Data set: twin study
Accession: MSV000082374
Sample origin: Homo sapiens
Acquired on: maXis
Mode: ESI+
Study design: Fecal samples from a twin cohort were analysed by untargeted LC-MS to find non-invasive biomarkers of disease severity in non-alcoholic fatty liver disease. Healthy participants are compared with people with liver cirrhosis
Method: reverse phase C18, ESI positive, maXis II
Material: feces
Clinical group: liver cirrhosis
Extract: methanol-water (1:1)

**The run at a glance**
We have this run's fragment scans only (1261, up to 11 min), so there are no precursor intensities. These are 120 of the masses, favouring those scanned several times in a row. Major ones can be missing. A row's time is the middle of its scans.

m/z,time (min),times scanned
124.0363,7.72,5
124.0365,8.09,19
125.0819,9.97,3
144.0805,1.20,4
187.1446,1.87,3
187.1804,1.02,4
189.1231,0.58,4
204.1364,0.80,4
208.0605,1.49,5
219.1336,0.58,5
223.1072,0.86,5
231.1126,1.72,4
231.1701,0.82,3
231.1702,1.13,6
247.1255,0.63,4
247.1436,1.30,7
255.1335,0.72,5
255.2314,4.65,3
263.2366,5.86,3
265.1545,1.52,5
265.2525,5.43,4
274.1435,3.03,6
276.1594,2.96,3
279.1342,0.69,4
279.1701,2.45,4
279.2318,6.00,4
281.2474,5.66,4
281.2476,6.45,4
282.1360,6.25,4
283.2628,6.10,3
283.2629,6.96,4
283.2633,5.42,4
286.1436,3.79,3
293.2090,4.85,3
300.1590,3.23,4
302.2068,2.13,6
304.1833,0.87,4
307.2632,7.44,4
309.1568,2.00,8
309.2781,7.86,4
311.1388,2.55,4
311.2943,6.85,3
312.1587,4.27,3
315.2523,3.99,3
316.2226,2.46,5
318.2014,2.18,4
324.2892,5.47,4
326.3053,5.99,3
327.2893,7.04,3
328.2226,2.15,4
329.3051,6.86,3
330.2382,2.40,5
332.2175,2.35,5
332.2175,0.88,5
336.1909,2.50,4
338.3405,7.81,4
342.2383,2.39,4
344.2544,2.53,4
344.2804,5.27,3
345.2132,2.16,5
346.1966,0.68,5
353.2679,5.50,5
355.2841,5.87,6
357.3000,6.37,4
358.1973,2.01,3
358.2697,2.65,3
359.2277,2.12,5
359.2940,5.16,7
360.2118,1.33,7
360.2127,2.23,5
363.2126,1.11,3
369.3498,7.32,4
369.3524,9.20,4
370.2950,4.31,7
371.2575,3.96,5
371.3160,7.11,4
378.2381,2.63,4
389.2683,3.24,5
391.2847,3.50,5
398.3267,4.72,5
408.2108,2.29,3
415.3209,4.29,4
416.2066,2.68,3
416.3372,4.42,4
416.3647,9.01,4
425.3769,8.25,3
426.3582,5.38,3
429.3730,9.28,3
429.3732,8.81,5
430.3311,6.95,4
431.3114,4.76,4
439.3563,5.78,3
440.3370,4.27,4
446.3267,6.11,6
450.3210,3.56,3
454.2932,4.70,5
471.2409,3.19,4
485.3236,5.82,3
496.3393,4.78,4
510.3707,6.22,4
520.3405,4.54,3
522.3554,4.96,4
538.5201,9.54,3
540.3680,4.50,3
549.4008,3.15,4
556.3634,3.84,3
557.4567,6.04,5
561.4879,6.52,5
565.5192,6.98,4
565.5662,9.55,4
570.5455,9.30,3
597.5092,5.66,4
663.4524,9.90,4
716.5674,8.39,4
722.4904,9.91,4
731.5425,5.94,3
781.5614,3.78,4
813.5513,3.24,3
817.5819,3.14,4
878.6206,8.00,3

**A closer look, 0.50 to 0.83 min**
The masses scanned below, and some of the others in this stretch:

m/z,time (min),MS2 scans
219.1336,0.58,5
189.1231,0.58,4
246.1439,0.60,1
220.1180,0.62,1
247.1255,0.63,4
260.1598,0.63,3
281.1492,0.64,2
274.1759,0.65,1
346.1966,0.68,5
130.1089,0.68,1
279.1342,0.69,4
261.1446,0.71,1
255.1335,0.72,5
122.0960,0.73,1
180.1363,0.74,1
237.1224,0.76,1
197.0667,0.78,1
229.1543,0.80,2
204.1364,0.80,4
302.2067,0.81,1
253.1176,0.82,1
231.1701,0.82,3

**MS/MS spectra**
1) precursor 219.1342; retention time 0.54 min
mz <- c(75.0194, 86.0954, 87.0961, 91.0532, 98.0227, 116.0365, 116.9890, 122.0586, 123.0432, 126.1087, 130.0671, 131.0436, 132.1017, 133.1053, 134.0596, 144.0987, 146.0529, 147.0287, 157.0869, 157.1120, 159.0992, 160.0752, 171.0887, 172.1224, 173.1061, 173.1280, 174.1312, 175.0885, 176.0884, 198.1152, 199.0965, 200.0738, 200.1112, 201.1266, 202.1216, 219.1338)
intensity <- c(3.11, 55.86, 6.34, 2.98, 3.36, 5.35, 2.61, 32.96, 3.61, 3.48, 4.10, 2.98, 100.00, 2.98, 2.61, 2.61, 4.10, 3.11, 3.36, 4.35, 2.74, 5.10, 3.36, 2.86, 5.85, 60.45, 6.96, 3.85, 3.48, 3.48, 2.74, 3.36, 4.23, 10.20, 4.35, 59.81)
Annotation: [M+H]+ of C9H18N2O4; a weak lead is Serylleucine, CC(C)CC(NC(=O)C(N)CO)C(=O)O or something close to it. A better scan would help confirm this.
Possible structures for C9H18N2O4 [M+H]+ (probability): Serylleucine, CC(C)CC(NC(=O)C(N)CO)C(=O)O 0.33 | CC(C)CC(NC(=O)C(O)CN)C(=O)O 0.06 | not listed 0.61
Peaks: m/z 86.0954 C5H12N+ | m/z 132.1017 C6H14NO2+ loss of C3H5NO2 | m/z 173.1280 C8H17N2O2+ loss of CH2O2 | m/z 219.1338 C9H19N2O4+ (precursor)

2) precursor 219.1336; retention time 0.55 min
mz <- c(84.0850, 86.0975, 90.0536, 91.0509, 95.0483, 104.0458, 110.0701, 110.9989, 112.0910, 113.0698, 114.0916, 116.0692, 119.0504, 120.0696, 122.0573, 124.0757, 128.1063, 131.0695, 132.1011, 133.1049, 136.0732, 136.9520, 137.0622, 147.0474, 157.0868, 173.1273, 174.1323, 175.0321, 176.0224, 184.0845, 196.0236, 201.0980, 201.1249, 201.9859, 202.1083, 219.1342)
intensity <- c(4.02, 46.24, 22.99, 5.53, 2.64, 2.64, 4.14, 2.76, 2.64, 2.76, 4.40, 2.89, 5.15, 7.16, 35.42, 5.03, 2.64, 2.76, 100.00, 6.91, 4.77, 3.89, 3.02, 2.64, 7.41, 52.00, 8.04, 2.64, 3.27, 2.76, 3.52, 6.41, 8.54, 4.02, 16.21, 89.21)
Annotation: [M+H]+ of C9H18N2O4; a weak lead is Serylleucine, CC(C)CC(NC(=O)C(N)CO)C(=O)O or something close to it. Likely class: Carboxylic acids and derivatives.
Possible structures for C9H18N2O4 [M+H]+ (probability): Serylleucine, CC(C)CC(NC(=O)C(N)CO)C(=O)O 0.37 | CC(C)CC(NC(=O)C(O)CN)C(=O)O 0.07 | not listed 0.56
Peaks: m/z 91.0509 C2H7N2O2+ | m/z 114.0916 C6H12NO+ | m/z 124.0757 C7H10NO+ | m/z 132.1011 C6H14NO2+ loss of C3H5NO2 | m/z 173.1273 C8H17N2O2+ loss of CH2O2 | m/z 219.1342 C9H19N2O4+ (precursor)

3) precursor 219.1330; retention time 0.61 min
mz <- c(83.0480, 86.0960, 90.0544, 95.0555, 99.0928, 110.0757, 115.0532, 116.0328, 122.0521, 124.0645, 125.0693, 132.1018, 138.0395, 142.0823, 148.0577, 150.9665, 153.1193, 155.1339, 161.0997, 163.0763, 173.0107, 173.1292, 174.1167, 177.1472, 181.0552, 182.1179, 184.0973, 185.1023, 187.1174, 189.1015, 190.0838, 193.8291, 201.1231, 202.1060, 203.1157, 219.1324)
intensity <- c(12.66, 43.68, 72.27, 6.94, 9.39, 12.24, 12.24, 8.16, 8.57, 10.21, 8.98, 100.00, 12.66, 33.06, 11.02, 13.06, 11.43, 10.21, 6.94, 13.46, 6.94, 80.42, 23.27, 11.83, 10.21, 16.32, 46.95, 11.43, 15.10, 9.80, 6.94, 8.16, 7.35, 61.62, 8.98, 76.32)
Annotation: C9H19N2O4+; most likely C9H18N2O4 as [M+H]+. No structure assigned. Likely class: Carboxylic acids and derivatives.
Possible structures for C9H18N2O4 [M+H]+ (probability): Serylleucine, CC(C)CC(NC(=O)C(N)CO)C(=O)O 0.10 | Ser-Ile, CCC(C)C(NC(=O)C(N)CO)C(=O)O 0.04 | not listed 0.86
Peaks: m/z 83.0480 C5H7O+ | m/z 86.0960 C5H12N+ | m/z 90.0544 C3H8NO2+ | m/z 132.1018 C6H14NO2+ loss of C3H5NO2 | m/z 184.0973 C9H14NO3+ loss of H2O + NH3 | m/z 201.1231 C9H17N2O3+ loss of H2O | m/z 202.1060 C9H16NO4+ loss of NH3 | m/z 219.1324 C9H19N2O4+ (precursor)

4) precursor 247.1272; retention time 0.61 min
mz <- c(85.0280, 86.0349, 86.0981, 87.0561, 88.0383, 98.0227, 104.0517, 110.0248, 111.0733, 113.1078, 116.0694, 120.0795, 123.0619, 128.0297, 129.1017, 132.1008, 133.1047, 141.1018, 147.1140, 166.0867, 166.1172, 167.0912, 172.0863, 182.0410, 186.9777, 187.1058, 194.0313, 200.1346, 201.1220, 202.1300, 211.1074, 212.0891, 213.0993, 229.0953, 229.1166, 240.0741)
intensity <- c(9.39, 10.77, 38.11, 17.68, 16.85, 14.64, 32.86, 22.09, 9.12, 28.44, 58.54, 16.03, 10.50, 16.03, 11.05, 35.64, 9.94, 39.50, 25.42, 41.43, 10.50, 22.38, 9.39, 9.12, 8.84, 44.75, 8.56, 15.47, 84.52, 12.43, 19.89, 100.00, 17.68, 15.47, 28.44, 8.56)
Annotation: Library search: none. No formula scored well. Mass differences fit H2O to 229.1166, H2O + NH3 to 212.0891, CH2O2 to 201.1220, C2H4O2 to 187.1058. Fragments with one fitting formula: 116.0694 C5H10NO2+, 98.0227 C4H4NO2+, 88.0383 C3H6NO2+, 85.0280 C4H5O2+.

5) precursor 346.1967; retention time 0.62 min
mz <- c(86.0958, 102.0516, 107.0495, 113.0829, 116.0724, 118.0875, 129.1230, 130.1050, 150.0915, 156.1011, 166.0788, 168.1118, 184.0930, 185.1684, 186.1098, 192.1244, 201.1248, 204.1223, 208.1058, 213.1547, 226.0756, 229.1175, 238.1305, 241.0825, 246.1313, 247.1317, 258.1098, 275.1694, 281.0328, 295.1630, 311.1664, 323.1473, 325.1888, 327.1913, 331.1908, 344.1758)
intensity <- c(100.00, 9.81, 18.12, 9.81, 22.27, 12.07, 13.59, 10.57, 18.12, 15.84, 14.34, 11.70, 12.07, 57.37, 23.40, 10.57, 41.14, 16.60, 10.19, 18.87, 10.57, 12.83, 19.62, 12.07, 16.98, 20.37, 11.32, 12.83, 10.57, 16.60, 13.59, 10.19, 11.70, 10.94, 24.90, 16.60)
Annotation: Best ion formula, uncertain: C15H28N3O6+.

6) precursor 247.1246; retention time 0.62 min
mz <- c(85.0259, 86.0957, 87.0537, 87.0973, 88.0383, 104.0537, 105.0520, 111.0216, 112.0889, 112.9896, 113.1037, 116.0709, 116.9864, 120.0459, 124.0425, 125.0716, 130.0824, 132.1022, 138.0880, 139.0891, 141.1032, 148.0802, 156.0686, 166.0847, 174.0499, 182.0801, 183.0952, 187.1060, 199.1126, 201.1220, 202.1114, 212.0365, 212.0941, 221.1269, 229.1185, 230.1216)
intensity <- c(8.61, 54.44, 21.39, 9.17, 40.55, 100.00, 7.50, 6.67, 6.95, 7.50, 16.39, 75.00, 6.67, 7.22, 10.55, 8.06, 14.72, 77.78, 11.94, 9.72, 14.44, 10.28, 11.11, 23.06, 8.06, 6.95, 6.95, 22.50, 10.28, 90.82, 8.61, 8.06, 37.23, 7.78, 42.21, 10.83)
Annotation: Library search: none. No formula scored well. Fragments with one fitting formula: 86.0957 C5H12N+. Commonly read as 86.0957 (leucine or isoleucine immonium), though other structures fit.

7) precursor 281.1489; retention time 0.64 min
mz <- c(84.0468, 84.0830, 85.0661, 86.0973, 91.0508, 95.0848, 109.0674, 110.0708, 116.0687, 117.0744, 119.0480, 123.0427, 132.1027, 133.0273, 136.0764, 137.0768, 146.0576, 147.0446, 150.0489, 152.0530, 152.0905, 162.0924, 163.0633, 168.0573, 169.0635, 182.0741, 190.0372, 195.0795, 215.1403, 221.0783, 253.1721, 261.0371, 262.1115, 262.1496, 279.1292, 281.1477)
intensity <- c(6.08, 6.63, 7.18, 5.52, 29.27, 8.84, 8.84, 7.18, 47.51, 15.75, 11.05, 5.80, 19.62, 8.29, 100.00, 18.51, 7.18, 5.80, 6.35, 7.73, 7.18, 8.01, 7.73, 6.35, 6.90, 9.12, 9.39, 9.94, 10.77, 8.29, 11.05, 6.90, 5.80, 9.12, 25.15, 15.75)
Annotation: C14H21N2O4+; most likely C14H20N2O4 as [M+H]+. No structure assigned.

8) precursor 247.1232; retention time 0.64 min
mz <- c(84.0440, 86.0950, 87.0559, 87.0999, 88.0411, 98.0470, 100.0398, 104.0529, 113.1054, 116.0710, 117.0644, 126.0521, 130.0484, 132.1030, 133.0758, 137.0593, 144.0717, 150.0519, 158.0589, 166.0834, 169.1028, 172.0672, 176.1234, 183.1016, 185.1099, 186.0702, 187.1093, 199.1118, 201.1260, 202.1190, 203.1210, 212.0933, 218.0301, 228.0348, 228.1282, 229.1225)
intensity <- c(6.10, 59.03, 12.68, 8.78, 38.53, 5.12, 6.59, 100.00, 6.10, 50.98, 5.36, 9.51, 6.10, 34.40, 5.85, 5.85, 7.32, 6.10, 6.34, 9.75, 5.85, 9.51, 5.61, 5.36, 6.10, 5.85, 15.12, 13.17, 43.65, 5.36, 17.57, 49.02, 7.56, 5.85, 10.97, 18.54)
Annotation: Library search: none. No formula scored well. Fragments with one fitting formula: 116.0710 C5H10NO2+, 100.0398 C4H6NO2+, 87.0559 C3H7N2O+, 84.0440 C4H6NO+.

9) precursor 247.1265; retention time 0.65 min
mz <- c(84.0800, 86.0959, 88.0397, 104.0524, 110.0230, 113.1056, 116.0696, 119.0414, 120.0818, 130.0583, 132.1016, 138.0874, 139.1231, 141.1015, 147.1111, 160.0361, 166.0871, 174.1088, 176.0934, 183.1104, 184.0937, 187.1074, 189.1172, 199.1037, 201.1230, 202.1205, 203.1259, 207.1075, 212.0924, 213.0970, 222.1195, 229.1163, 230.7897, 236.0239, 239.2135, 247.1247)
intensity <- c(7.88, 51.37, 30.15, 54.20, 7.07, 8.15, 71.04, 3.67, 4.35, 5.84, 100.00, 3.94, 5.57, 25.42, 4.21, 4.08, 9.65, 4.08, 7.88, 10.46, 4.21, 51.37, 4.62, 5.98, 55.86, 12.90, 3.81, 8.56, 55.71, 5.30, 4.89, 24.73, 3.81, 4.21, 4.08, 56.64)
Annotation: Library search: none. No formula scored well. Mass differences fit H2O to 229.1163, CH2O2 + H2O to 183.1104. Fragments with one fitting formula: 132.1016 C6H14NO2+, 116.0696 C5H10NO2+, 86.0959 C5H12N+, 84.0800 C5H10N+. Commonly read as 86.0959 (leucine or isoleucine immonium), though other structures fit.

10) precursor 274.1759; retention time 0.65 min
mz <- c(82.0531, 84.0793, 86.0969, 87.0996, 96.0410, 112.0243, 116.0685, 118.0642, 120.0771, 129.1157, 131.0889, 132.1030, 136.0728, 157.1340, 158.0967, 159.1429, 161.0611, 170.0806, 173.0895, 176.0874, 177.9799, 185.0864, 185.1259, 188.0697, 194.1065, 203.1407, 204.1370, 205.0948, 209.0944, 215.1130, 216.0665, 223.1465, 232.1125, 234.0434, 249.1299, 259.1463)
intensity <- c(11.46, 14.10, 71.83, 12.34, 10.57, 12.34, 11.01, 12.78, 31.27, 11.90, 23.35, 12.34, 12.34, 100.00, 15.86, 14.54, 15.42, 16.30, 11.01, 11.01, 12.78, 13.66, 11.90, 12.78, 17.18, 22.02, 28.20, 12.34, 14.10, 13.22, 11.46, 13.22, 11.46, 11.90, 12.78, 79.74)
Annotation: Best ion formula, uncertain: C12H24N3O4+. Another ion of the same compound would help confirm this.

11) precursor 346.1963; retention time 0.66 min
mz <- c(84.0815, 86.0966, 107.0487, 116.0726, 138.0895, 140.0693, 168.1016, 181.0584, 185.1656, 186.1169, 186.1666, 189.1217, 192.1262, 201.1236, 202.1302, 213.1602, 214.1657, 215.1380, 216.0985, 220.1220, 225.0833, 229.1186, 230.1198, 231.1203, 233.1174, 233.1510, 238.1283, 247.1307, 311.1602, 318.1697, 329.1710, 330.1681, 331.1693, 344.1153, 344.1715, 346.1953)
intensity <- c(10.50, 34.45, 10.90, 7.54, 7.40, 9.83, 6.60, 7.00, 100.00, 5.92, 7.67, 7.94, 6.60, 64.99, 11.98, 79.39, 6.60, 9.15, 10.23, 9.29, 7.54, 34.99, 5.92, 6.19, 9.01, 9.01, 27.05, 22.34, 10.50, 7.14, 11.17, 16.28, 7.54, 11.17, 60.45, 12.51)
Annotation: C15H28N3O6+; most likely C15H27N3O6 as [M+H]+. No structure assigned. Likely class: Polypeptides.
Peaks: m/z 84.0815 C5H10N+ | m/z 86.0966 C5H12N+ | m/z 107.0487 C7H7O+ | m/z 140.0693 C7H10NO2+ | m/z 168.1016 C9H14NO2+ | m/z 201.1236 C9H17N2O3+ | m/z 213.1602 C11H21N2O2+ | m/z 215.1380 C10H19N2O3+ | m/z 229.1186 C10H17N2O4+ | m/z 233.1174 C14H17O3+ | m/z 238.1283 C9H20NO6+ | m/z 247.1307 C13H17N3O2+• | m/z 311.1602 C15H23N2O5+ loss of H2O + NH3 | m/z 329.1710 C15H25N2O6+ loss of NH3 | m/z 346.1953 C15H28N3O6+ (precursor)

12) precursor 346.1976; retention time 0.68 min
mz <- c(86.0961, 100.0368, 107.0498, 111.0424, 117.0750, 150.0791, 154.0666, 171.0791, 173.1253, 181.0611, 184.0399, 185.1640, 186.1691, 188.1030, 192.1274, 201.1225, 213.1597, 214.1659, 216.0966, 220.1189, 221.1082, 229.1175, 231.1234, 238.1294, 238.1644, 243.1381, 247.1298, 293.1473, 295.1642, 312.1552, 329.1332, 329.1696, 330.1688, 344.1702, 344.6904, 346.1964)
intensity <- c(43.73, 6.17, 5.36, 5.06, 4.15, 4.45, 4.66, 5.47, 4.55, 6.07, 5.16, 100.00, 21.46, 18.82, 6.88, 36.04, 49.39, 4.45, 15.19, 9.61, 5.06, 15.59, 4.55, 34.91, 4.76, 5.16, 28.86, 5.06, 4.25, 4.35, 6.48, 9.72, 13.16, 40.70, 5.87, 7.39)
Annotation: C15H28N3O6+; most likely C15H27N3O6 as [M+H]+. No structure assigned.
Peaks: m/z 86.0961 C5H12N+ | m/z 171.0791 C12H11O+ | m/z 181.0611 C8H9N2O3+ | m/z 185.1640 C10H21N2O+ | m/z 188.1030 C7H14N3O3+ | m/z 201.1225 C9H17N2O3+ | m/z 213.1597 C11H21N2O2+ | m/z 216.0966 C8H14N3O4+ | m/z 229.1175 C10H17N2O4+ | m/z 238.1294 C12H18N2O3+• | m/z 238.1644 C10H24NO5+ | m/z 247.1298 C13H17N3O2+• | m/z 293.1473 C15H21N2O4+ loss of 2 H2O + NH3 | m/z 312.1552 C14H22N3O5+ | m/z 329.1696 C15H25N2O6+ loss of NH3 | m/z 346.1964 C15H28N3O6+ (precursor)

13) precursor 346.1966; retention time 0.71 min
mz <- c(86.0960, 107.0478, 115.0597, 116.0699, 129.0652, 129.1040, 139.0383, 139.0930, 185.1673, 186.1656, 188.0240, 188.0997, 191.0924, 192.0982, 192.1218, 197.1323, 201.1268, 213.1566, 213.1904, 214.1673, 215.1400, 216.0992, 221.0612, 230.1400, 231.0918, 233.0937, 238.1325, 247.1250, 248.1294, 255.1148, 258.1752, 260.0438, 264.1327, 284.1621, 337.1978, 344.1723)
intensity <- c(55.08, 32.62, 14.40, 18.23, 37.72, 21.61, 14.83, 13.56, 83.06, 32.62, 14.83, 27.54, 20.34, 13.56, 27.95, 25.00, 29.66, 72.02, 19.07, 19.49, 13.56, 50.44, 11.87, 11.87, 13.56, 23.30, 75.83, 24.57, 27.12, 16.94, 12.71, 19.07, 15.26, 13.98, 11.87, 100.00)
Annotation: The ion is C15H28N3O6+. A better scan would help confirm this.

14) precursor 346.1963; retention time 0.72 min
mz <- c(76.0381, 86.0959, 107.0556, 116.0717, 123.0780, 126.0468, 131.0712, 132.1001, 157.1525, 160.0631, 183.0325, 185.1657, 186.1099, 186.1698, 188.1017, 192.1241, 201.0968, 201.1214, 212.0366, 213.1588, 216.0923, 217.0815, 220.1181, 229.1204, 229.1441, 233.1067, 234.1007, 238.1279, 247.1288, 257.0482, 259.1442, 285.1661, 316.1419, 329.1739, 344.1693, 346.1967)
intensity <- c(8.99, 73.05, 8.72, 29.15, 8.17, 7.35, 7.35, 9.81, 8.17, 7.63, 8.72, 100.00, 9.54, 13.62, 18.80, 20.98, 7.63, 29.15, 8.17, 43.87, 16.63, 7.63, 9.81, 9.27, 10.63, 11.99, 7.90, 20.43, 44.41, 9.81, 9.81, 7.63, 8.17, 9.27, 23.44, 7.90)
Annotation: Best ion formula, uncertain: C15H28N3O6+.

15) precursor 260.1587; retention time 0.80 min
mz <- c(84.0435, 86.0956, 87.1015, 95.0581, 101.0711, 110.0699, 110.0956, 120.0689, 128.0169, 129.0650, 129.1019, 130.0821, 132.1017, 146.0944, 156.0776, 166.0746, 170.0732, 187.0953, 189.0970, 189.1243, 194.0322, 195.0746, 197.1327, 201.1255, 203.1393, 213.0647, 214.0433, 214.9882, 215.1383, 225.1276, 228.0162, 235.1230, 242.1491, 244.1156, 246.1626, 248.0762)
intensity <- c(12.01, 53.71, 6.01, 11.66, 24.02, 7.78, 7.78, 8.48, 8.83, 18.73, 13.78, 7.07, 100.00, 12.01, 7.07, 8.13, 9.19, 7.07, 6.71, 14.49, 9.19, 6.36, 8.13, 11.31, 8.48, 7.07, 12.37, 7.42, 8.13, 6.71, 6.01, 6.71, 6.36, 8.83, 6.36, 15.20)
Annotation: C11H22N3O4+; most likely C11H21N3O4 as [M+H]+. No structure assigned. A better scan would help confirm this.
Peaks: m/z 84.0435 C4H6NO+ | m/z 86.0956 C5H12N+ | m/z 101.0711 C4H9N2O+ | m/z 110.0956 C7H12N+ | m/z 129.0650 C5H9N2O2+ | m/z 129.1019 C6H13N2O+ | m/z 132.1017 C6H14NO2+ | m/z 187.0953 C9H15O4+ loss of C2H7N3 | m/z 203.1393 C9H19N2O3+ loss of C2H3NO | m/z 215.1383 C10H19N2O3+ loss of CH3NO | m/z 242.1491 C11H20N3O3+ loss of H2O

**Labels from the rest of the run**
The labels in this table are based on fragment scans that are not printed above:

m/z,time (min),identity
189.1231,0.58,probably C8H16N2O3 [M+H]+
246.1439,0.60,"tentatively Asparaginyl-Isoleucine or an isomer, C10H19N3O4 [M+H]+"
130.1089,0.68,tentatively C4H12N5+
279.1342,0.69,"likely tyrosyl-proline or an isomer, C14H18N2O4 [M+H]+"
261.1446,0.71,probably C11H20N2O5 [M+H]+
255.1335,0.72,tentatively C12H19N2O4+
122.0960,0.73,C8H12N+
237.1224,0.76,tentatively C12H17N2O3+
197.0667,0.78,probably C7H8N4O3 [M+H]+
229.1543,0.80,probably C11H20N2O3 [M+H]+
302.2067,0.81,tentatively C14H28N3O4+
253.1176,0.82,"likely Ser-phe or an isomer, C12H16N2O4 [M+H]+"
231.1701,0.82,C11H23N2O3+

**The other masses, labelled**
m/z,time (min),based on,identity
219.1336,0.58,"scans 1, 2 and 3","tentatively Serylleucine or an isomer, C9H18N2O4 [M+H]+"
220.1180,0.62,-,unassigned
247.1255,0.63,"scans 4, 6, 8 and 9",unassigned
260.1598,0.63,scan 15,probably C11H21N3O4 [M+H]+
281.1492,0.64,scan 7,probably C14H20N2O4 [M+H]+
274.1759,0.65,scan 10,tentatively C12H24N3O4+
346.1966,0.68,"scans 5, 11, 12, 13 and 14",probably C15H27N3O6 [M+H]+
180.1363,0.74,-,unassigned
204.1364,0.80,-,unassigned